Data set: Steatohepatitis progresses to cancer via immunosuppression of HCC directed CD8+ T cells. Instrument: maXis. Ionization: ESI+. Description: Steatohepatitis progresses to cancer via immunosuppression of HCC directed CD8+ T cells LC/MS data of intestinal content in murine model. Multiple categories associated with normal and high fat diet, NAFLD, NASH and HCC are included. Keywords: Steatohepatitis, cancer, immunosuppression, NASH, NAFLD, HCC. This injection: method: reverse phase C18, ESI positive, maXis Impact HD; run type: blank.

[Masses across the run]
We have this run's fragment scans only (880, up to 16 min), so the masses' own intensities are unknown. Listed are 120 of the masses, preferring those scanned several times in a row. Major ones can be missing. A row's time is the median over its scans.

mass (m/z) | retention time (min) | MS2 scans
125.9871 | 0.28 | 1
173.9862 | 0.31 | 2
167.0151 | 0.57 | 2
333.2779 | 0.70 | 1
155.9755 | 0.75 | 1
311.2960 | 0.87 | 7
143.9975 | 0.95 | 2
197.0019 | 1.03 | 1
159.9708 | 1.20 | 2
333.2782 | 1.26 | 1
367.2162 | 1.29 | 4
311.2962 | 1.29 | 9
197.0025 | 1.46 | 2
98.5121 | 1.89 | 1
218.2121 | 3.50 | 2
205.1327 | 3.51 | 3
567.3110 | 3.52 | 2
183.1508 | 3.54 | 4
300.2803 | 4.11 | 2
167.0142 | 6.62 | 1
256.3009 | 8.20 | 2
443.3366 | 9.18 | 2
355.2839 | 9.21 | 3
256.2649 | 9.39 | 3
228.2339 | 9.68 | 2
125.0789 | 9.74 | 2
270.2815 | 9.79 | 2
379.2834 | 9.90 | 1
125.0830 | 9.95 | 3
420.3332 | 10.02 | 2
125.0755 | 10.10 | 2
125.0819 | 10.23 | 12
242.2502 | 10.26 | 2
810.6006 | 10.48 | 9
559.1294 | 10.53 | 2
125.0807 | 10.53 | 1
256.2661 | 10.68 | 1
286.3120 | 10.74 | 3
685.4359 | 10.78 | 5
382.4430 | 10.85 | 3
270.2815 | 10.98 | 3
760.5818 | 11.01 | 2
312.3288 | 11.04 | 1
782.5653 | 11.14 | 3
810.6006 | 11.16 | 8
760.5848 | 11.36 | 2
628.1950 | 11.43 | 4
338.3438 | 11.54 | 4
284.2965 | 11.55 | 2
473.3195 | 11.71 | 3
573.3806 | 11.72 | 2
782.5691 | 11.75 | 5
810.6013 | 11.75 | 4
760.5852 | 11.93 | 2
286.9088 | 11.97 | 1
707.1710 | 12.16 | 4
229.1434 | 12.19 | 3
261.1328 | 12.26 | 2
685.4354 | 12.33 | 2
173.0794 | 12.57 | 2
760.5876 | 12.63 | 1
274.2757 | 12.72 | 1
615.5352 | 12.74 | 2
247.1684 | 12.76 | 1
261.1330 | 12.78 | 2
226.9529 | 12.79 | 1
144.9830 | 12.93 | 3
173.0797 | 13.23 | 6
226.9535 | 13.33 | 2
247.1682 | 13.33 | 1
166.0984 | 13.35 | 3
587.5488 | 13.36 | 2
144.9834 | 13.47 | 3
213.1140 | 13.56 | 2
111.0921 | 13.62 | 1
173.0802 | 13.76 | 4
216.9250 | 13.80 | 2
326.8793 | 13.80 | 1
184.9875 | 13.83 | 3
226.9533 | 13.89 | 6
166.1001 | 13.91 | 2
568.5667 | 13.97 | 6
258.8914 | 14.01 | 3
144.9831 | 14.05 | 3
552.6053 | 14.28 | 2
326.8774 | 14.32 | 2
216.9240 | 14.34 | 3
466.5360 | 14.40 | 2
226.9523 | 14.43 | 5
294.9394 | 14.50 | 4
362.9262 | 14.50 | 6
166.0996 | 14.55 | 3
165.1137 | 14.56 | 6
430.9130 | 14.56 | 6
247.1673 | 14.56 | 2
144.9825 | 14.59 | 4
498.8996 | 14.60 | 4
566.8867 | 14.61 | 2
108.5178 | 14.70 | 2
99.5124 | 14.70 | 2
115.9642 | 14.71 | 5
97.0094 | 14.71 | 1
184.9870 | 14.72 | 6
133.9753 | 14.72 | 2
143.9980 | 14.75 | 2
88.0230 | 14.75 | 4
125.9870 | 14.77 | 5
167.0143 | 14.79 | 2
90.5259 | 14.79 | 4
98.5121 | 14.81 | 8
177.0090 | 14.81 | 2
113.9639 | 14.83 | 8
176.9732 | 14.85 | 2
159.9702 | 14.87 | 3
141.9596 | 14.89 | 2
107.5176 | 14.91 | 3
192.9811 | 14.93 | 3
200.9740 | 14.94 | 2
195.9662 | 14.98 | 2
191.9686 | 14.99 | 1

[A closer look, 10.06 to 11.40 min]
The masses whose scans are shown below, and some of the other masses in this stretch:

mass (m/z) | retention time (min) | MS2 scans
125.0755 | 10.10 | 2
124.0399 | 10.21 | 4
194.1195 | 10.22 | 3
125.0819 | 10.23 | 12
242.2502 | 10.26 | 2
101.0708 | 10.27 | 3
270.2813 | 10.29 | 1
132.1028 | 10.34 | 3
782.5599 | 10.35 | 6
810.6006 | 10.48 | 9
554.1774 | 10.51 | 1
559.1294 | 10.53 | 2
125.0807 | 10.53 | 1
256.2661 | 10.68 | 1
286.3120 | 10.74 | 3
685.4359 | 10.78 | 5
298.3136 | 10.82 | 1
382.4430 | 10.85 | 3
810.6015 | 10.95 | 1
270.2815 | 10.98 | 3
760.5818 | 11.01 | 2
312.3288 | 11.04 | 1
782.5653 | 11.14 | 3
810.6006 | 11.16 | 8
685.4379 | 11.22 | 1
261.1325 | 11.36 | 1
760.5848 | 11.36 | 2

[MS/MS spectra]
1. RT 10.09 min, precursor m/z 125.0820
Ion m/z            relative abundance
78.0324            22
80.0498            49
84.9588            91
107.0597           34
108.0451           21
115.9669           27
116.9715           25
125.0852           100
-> Ion C5H9N4+, likely [M+H]+ of C5H8N4; structure open.

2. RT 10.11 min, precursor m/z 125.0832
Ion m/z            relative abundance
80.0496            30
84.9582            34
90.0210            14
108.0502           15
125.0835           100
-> Tentative composition C5H9N4+. A better scan would help confirm this.

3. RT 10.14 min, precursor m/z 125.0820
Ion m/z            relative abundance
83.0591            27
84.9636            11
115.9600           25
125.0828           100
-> Tentative composition C5H9N4+. A better scan would help confirm this.

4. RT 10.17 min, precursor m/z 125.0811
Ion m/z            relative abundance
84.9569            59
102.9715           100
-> Tentative composition C5H9N4+. A better scan would help confirm this.

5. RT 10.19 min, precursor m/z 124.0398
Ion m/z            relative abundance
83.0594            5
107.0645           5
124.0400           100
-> Tentative composition C6H6NO2+.

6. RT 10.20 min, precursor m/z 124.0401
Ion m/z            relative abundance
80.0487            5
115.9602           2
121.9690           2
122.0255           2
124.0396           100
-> Ion formula C6H6NO2+; adduct and structure open. A better scan would help confirm this.

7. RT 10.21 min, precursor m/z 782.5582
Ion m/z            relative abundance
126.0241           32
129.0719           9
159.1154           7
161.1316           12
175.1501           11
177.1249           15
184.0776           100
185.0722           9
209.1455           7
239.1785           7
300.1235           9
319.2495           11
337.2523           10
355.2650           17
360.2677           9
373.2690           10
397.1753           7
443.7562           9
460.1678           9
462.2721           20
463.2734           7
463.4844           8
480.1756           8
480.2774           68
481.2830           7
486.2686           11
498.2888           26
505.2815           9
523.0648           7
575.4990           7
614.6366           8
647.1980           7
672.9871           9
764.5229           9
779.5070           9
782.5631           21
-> Tentative composition C42H82NNaO8P+. A better scan would help confirm this. (p = 0.52).
Annotated peaks:
  782.5631 C42H82NNaO8P+ precursor
  463.4844 C32H63O+
  355.2650 C24H35O2+
  184.0776 C12H10NO+
  177.1249 C10H18NaO+

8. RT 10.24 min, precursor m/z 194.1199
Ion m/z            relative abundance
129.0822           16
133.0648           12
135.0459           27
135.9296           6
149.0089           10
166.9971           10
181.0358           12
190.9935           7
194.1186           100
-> Ion formula C11H16NO2+; adduct and structure open. A better scan would help confirm this.

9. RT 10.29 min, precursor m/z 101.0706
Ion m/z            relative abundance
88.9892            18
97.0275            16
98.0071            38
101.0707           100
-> Tentative composition C4H9N2O+. A better scan would help confirm this.

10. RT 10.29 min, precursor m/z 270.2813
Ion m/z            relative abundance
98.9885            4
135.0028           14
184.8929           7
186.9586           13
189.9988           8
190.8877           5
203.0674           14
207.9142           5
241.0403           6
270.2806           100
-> Tentative composition C17H36NO+. A better scan would help confirm this.

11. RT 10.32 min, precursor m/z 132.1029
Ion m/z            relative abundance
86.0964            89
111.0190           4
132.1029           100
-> Tentatively Leucine, CC(C)CC(N)C(=O)O or a related isomer (C6H13NO2, [M+H]+). (p = 0.67). Likely class: Carboxylic acids and derivatives. A better scan would help confirm this.
Annotated peaks:
  132.1029 C6H14NO2+ precursor
  86.0964 C5H12N+ loss of CH2O2

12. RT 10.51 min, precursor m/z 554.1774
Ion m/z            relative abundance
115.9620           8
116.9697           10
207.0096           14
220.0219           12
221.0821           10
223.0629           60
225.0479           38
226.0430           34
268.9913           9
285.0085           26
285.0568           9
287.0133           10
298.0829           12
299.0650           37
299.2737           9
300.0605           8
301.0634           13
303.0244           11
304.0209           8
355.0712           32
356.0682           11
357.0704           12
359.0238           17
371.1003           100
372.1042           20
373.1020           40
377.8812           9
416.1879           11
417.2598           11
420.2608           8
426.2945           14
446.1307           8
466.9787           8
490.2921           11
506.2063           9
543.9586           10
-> Likely siloxane background ion. A better scan would help confirm this. (p = 0.93)

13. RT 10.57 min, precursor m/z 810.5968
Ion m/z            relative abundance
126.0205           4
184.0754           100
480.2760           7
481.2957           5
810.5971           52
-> [M+H]+ of PC 38:4, C46H84NO8P (rule-based lipid annotation).
Annotated peaks:
  810.5971 C46H85NO8P+ precursor
  480.2760 C22H43NO8P+
  184.0754 C12H10NO+

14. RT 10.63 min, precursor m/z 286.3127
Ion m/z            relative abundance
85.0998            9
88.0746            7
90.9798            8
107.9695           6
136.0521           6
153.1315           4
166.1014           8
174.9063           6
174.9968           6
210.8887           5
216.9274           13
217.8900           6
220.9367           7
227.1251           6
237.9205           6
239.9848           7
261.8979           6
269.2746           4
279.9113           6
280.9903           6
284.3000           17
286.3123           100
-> Tentative composition C18H40NO+. A better scan would help confirm this.

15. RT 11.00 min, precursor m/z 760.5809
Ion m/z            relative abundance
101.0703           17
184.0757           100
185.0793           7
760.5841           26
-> phosphatidylcholine; PC 34:1; C42H82NO8P; [M+H]+.
Annotated peaks:
  760.5841 C42H83NO8P+ precursor
  184.0757 C12H10NO+

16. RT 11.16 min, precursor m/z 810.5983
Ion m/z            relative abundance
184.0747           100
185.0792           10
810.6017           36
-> Lipid: PC 38:4 (C46H84NO8P, [M+H]+). Sum composition; the individual chains are not resolved.

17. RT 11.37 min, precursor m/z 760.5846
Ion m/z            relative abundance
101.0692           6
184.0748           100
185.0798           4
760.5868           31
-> PC 34:1, C42H82NO8P, [M+H]+; phosphatidylcholine by its class-specific fragments. Only the total of carbons and double bonds is known.

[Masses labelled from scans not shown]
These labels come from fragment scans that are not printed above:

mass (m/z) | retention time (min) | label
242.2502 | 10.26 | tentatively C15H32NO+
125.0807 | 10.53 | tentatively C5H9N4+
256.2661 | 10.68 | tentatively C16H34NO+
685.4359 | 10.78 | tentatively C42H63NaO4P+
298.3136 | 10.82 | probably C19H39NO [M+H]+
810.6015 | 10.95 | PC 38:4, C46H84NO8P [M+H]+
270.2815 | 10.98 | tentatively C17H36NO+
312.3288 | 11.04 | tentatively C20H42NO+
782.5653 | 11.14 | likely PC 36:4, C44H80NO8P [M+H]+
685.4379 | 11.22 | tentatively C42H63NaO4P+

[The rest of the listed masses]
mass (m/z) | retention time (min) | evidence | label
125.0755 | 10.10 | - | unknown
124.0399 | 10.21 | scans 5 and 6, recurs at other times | tentatively C6H6NO2+ (perhaps background, or a peak's tail)
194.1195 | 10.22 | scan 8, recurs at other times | probably C11H16NO2+ (perhaps background, or a peak's tail)
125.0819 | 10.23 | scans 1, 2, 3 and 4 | probably C5H8N4 [M+H]+
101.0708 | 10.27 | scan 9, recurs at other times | tentatively C4H9N2O+ (perhaps background, or a peak's tail)
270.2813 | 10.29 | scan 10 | tentatively C17H36NO+
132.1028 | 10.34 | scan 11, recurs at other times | tentatively Leucine or an isomer, C6H13NO2 [M+H]+ (perhaps background, or a peak's tail)
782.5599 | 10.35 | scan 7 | tentatively C42H82NNaO8P+
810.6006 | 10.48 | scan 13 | PC 38:4, C46H84NO8P [M+H]+
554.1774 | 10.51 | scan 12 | probably a siloxane background ion
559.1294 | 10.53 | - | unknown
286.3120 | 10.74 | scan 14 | tentatively C18H40NO+
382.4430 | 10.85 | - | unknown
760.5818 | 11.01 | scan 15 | PC 34:1, C42H82NO8P [M+H]+
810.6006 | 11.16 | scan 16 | PC 38:4, C46H84NO8P [M+H]+
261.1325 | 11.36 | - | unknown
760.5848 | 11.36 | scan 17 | PC 34:1, C42H82NO8P [M+H]+